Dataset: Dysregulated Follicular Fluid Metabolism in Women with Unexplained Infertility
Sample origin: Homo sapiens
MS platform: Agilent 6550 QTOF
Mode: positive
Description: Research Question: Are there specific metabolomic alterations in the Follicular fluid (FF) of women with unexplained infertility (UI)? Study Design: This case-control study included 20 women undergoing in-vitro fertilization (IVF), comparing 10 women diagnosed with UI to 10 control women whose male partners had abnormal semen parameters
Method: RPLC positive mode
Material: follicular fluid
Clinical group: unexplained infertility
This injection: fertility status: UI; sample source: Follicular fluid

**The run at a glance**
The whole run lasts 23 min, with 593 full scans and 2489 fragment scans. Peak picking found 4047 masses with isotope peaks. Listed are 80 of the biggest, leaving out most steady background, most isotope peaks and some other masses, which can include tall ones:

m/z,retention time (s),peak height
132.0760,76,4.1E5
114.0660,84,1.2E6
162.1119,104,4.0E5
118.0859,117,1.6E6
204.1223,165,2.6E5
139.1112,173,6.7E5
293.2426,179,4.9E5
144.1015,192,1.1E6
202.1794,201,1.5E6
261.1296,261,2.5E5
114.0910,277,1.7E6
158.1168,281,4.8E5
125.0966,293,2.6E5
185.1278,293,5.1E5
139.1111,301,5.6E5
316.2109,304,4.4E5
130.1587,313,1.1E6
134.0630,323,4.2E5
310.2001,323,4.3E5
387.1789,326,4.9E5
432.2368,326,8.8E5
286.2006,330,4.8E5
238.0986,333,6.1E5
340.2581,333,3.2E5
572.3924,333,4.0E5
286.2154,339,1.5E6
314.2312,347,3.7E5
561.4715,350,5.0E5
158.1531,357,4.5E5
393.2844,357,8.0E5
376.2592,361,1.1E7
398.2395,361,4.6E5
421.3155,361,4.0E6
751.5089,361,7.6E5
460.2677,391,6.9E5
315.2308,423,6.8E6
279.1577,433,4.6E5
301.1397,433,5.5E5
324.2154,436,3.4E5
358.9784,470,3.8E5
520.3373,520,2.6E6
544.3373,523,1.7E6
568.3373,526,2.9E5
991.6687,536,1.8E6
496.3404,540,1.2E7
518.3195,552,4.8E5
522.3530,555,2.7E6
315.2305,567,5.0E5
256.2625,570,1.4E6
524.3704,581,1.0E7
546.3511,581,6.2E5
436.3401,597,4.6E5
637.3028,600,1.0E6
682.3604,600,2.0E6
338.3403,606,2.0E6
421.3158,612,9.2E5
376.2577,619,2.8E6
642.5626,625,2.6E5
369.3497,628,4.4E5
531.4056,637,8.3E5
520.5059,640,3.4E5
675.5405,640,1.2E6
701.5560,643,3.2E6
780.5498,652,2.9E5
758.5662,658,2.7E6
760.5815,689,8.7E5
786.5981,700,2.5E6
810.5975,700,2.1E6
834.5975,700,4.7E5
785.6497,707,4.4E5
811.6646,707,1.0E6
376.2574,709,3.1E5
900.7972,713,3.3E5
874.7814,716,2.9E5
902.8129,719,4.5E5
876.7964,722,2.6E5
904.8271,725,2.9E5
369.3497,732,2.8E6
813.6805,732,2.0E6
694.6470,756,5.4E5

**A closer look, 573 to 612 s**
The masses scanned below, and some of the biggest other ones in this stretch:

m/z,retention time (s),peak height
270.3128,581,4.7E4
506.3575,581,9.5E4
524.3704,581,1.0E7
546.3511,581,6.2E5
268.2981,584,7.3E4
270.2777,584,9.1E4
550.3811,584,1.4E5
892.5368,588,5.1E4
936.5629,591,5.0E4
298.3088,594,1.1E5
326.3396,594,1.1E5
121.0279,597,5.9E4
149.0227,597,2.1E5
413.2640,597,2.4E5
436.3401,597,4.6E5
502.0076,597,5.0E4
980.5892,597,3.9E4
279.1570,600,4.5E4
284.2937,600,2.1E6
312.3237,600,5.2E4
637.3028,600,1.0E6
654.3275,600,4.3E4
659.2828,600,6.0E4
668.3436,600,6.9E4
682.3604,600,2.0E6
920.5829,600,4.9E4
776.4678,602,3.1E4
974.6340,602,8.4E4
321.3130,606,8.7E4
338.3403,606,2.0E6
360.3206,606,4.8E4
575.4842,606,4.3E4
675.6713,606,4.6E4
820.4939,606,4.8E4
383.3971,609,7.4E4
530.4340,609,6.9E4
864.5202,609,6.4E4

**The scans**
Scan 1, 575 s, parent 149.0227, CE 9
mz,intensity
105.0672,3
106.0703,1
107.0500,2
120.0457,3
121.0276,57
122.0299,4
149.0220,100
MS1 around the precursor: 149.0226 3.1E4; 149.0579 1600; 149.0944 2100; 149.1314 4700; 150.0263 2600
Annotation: Composition C8H5O3+; not identified further.
Assigned peaks: m/z 121.0276 C7H5O2+ (loss of CO); m/z 149.0220 C8H5O3+ precursor

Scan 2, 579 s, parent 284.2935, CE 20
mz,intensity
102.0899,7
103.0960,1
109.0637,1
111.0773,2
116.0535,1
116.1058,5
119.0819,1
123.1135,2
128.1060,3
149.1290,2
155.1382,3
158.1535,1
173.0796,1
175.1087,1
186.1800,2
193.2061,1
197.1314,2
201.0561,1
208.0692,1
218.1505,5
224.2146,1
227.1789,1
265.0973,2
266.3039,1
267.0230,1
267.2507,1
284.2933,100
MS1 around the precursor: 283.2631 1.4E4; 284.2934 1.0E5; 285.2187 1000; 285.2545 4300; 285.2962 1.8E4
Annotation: Composition C18H38NO+; not identified further.

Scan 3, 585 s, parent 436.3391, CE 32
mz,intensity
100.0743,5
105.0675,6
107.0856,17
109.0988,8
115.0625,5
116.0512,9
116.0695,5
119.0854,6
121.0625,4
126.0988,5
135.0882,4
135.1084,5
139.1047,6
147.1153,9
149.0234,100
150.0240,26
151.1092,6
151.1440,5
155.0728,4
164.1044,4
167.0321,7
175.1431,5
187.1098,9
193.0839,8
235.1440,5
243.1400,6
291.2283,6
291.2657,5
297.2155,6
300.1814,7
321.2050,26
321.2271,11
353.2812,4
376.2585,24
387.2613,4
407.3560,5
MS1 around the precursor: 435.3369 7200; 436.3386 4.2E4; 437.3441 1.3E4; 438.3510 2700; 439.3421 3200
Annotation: Best ion formula, uncertain: C26H46NO4+. A better scan would help confirm this.
Assigned peaks: m/z 107.0856 C8H11+; m/z 119.0854 C9H11+; m/z 147.1153 C11H15+; m/z 149.0234 C8H5O3+; m/z 167.0321 C8H7O4+; m/z 187.1098 C13H15O+; m/z 193.0839 C11H13O3+; m/z 291.2657 C20H35O+; m/z 321.2050 C19H29O4+; m/z 321.2271 C19H31NO3+•; m/z 353.2812 C25H37O+; m/z 376.2585 C23H36O4+•

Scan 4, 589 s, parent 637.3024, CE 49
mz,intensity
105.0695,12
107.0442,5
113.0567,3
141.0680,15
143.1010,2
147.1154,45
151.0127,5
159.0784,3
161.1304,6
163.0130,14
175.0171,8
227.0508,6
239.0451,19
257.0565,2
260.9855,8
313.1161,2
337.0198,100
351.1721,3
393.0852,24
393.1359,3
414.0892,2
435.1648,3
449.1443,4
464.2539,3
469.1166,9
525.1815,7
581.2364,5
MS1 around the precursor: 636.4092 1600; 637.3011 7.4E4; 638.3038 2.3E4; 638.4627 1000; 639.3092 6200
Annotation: Best ion formula, uncertain: C33H51O8P2+.

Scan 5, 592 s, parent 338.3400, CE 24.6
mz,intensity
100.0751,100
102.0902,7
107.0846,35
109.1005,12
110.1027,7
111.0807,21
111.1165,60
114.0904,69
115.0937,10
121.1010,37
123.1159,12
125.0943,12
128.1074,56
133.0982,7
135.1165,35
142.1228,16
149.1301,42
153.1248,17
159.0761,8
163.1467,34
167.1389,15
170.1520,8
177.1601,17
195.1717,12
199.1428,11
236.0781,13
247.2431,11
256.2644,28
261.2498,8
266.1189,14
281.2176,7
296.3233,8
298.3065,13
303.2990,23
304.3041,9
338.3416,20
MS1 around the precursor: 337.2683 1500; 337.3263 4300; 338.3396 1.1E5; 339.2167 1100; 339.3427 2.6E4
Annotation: Ion C22H44NO+, likely [M+H]+ of C22H43NO; structure open. Class: Fatty Acyls. A better scan would help confirm this.
Assigned peaks: m/z 100.0751 C5H10NO+; m/z 102.0902 C5H12NO+; m/z 107.0846 C8H11+; m/z 109.1005 C8H13+; m/z 111.0807 C7H11O+; m/z 111.1165 C8H15+; m/z 114.0904 C6H12NO+; m/z 121.1010 C9H13+; m/z 123.1159 C9H15+; m/z 135.1165 C10H15+; m/z 163.1467 C12H19+; m/z 170.1520 C10H20NO+; m/z 338.3416 C22H44NO+ precursor

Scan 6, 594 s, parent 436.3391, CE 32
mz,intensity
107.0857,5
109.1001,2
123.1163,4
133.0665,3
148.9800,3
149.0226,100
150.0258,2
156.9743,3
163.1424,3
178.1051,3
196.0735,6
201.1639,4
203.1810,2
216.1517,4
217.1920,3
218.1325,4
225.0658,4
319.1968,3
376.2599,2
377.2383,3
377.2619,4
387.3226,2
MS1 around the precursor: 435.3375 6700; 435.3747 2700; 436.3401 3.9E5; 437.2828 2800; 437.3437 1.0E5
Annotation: Best ion formula, uncertain: C26H46NO4+.
Assigned peaks: m/z 107.0857 C8H11+; m/z 149.0226 C8H5O3+

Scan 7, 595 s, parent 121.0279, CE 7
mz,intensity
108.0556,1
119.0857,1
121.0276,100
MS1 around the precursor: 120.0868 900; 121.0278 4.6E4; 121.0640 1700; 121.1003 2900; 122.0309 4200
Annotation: This mass peaks at the same time as that of scan 1, whose fragments include this mass, so it may be a piece broken off in the ion source. From this scan alone: Composition C7H5O2+; not identified further. May be an in-source fragment.

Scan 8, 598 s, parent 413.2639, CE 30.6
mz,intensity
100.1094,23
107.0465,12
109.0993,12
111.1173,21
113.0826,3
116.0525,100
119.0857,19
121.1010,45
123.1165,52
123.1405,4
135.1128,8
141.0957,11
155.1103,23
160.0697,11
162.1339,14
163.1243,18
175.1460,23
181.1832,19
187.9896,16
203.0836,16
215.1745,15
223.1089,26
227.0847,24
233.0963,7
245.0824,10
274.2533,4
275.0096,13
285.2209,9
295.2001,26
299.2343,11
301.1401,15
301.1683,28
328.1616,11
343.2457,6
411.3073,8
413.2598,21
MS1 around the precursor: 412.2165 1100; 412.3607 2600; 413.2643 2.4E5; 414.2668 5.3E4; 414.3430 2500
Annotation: Best ion formula, uncertain: C24H38NaO4+. A better scan would help confirm this.

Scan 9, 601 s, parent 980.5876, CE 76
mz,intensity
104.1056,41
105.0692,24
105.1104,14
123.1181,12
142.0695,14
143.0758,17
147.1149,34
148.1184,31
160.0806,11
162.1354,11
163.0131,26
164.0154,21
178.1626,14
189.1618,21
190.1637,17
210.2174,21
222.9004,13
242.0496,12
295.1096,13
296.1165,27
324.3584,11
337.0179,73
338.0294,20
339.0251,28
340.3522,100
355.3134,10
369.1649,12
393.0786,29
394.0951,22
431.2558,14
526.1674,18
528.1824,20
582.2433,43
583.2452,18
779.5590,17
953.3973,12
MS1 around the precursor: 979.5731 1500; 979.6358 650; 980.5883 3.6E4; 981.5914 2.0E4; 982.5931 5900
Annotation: Low-mass fragments fit 105.0692 C8H9+. Formula: undetermined. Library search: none.

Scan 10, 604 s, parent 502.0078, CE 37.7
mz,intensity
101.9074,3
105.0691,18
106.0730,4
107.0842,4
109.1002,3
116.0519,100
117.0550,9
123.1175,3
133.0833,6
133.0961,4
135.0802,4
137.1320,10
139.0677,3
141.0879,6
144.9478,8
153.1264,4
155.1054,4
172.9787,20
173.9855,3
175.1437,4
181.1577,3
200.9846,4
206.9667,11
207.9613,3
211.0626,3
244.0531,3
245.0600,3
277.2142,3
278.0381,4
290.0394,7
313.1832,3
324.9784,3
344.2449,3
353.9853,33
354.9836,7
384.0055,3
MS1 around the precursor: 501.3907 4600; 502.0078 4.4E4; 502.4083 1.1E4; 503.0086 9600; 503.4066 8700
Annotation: Low-mass fragments fit 137.1320 C10H17+, 105.0691 C8H9+. Formula: undetermined. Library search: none.

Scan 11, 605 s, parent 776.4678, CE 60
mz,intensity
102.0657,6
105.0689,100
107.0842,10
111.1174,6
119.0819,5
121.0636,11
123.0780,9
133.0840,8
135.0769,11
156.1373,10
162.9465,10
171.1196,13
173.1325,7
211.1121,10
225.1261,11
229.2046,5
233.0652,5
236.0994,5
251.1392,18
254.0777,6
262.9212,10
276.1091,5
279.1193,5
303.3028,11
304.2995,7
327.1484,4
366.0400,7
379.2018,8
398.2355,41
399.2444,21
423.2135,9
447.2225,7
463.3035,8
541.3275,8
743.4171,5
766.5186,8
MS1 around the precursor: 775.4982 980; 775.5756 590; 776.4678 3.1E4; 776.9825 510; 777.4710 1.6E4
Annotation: Low-mass fragments fit 156.1373 C9H18NO+, 107.0842 C8H11+, 105.0689 C8H9+, 102.0657 C3H8N3O+. Formula: undetermined. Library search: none.

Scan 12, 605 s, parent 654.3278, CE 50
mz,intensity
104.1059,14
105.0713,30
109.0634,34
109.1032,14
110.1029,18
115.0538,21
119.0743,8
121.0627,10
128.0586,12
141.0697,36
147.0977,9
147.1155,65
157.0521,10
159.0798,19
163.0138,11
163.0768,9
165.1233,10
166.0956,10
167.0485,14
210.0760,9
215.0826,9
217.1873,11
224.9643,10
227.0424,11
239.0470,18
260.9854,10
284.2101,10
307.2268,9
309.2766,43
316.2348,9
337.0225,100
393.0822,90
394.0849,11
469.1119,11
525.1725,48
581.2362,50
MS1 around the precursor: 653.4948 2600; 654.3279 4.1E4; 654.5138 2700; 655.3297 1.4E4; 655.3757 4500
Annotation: This mass peaks at the same time as that of scan 4, and the two masses fit one molecule, C33H50O8P2, as [M+H]+ there and [M+NH4]+ here. The ion is then C33H54NO8P2+.
Assigned peaks: m/z 109.0634 C7H9O+; m/z 115.0538 C9H7+; m/z 141.0697 C11H9+; m/z 147.1155 C11H15+; m/z 159.0798 C11H11O+; m/z 163.0138 C5H8O4P+; m/z 167.0485 C12H7O+; m/z 215.0826 C10H16O3P+; m/z 260.9854 C12H7O3P2+; m/z 309.2766 C20H37O2+; m/z 393.0822 C15H23O8P2+

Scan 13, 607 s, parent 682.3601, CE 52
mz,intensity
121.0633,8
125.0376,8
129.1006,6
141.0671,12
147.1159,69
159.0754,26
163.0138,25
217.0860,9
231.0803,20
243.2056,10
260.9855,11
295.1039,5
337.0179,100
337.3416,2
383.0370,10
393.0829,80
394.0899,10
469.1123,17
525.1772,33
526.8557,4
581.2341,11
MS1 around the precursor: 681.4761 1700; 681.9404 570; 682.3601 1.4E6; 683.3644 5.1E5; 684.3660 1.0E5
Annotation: Low-mass fragments fit 159.0754 C6H11N2O3+, 147.1159 C11H15+. Formula: undetermined. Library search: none.

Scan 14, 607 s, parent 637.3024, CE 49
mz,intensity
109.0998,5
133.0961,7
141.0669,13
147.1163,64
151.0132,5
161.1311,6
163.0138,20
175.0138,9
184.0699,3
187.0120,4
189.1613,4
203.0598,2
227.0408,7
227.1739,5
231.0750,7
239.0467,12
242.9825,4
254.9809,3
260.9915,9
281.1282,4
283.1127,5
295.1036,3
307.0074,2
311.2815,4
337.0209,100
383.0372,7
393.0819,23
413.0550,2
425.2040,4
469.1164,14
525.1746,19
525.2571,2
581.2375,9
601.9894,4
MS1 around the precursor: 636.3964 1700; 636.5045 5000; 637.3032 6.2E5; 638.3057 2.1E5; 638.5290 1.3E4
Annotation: Best ion formula, uncertain: C33H51O8P2+.
Chance of each structure for C33H50O8P2 [M+H]+: 26% CC(C)(C)c1ccc(OP2(=O)OCC3(CO2)COP(=O)(Oc2ccc(C(C)(C)C)cc2C(C)(C)C)OC3)c(C(C)(C)C)c1; 7% CC(C)(C)c1cccc(C(C)(C)C)c1OP1(=O)OCC2(CO1)COP(=O)(Oc1c(C(C)(C)C)cccc1C(C)(C)C)OC2 (in silico); 67% something else
Assigned peaks: m/z 109.0998 C8H13+; m/z 141.0669 C4H14O3P+; m/z 147.1163 C11H15+; m/z 161.1311 C12H17+; m/z 163.0138 C5H8O4P+; m/z 175.0138 C6H8O4P+; m/z 260.9915 C5H11O8P2+; m/z 337.0209 C11H15O8P2+; m/z 469.1164 C21H27O8P2+; m/z 525.1746 C25H35O8P2+; m/z 581.2375 C29H43O8P2+ (loss of C4H8)

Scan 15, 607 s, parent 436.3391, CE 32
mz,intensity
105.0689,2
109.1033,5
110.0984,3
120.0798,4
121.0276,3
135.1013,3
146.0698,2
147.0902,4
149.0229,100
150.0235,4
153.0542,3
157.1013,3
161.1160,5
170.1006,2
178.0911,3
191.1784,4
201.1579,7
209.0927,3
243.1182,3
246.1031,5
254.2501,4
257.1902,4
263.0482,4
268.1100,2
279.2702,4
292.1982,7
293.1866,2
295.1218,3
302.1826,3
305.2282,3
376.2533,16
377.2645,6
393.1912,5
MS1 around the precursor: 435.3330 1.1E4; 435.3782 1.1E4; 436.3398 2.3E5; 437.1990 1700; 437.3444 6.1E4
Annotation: Best ion formula, uncertain: C26H46NO4+. A better scan would help confirm this.
Chance of each structure for C26H42O4 [M+NH4]+: 7% Dinonyl phthalate, CCCCCCCCCOC(=O)c1ccccc1C(=O)OCCCCCCCCC; 3% Octyl decyl phthalate, CCCCCCCCCCOC(=O)c1ccccc1C(=O)OCCCCCCCC; 3% bis(2-ethylheptyl) benzene-1,2-dicarboxylate, CCCCCC(CC)COC(=O)c1ccccc1C(=O)OCC(CC)CCCCC; 87% something else
Assigned peaks: m/z 149.0229 C8H5O3+; m/z 161.1160 C8H17O3+; m/z 191.1784 C14H23+; m/z 377.2645 C23H37O4+ (loss of C3H9N)

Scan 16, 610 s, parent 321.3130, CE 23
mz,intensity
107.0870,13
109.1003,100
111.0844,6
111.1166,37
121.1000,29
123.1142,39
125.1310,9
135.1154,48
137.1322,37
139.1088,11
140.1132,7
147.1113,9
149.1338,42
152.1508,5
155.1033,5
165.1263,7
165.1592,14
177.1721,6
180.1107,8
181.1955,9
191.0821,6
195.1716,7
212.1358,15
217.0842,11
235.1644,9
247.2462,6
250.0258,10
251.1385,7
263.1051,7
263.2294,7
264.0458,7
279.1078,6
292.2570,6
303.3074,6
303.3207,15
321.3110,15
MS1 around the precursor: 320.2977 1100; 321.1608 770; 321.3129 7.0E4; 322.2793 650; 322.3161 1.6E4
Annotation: This mass peaks at the same time as that of scan 5, and together they fit one molecule, C22H43NO, as [M+H]+ there and [M+H-NH3]+ here. Without that clue: Tentatively the lipid FOH 22:3 (C22H40O, [M+H]+).
Assigned peaks: m/z 109.1003 C8H13+; m/z 111.1166 C8H15+; m/z 121.1000 C9H13+; m/z 125.1310 C9H17+; m/z 135.1154 C10H15+; m/z 137.1322 C10H17+; m/z 165.1263 C11H17O+; m/z 321.3110 C22H41O+ precursor

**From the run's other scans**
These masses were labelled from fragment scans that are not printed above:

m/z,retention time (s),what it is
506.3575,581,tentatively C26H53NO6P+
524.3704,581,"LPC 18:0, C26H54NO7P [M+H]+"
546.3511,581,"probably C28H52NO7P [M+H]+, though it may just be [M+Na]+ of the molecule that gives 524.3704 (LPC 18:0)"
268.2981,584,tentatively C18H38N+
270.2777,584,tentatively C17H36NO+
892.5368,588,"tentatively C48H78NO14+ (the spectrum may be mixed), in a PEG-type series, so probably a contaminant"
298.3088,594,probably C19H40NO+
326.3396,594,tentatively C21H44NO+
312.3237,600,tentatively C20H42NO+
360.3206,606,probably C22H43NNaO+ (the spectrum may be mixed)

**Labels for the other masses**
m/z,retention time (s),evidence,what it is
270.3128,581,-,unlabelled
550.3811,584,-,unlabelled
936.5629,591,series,"likely an ethoxylated polymer, one of a series 44.026 Da apart in neutral mass"
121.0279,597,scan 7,probably C7H5O2+
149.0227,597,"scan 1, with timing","C8H5O3+, probably an in-source fragment of the molecule that gives 436.3401 (tentatively C26H46NO4+)"
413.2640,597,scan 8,tentatively C24H38NaO4+
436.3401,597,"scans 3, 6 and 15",tentatively C26H46NO4+
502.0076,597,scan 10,unlabelled
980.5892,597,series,"likely an ethoxylated polymer, one of a series 44.026 Da apart in neutral mass"
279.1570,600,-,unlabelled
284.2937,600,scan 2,probably C18H38NO+
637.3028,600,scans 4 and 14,"tentatively C33H51O8P2+, which with 659.2828 and 654.3275 fits [M+H]+ of C33H50O8P2"
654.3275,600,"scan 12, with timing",probably [M+NH4]+ of the molecule that gives 637.3028 (tentatively C33H50O8P2)
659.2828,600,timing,probably [M+Na]+ of the molecule that gives 637.3028 (tentatively C33H50O8P2)
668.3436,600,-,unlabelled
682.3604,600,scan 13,unlabelled
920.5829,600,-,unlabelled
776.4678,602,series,"likely an ethoxylated polymer, one of a series 44.026 Da apart in neutral mass"
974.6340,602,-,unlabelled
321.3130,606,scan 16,"tentatively FOH 22:3, C22H40O [M+H]+"
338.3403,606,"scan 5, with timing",probably [M+NH4]+ of the molecule that gives 321.3130 (tentatively FOH 22:3)
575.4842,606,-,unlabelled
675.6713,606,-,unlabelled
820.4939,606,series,"likely an ethoxylated polymer, one of a series 44.026 Da apart in neutral mass"
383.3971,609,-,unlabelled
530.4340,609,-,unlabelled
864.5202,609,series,"likely an ethoxylated polymer, one of a series 44.026 Da apart in neutral mass"

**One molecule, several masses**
- At 600 s, 3 masses probably come from one molecule, C33H50O8P2: 637.3028 [M+H]+, 659.2828 [M+Na]+ and 654.3275 [M+NH4]+.
- At 606 s, 2 masses probably come from one molecule, tentatively FOH 22:3 (C22H40O): 321.3130 [M+H]+ and 338.3403 [M+NH4]+.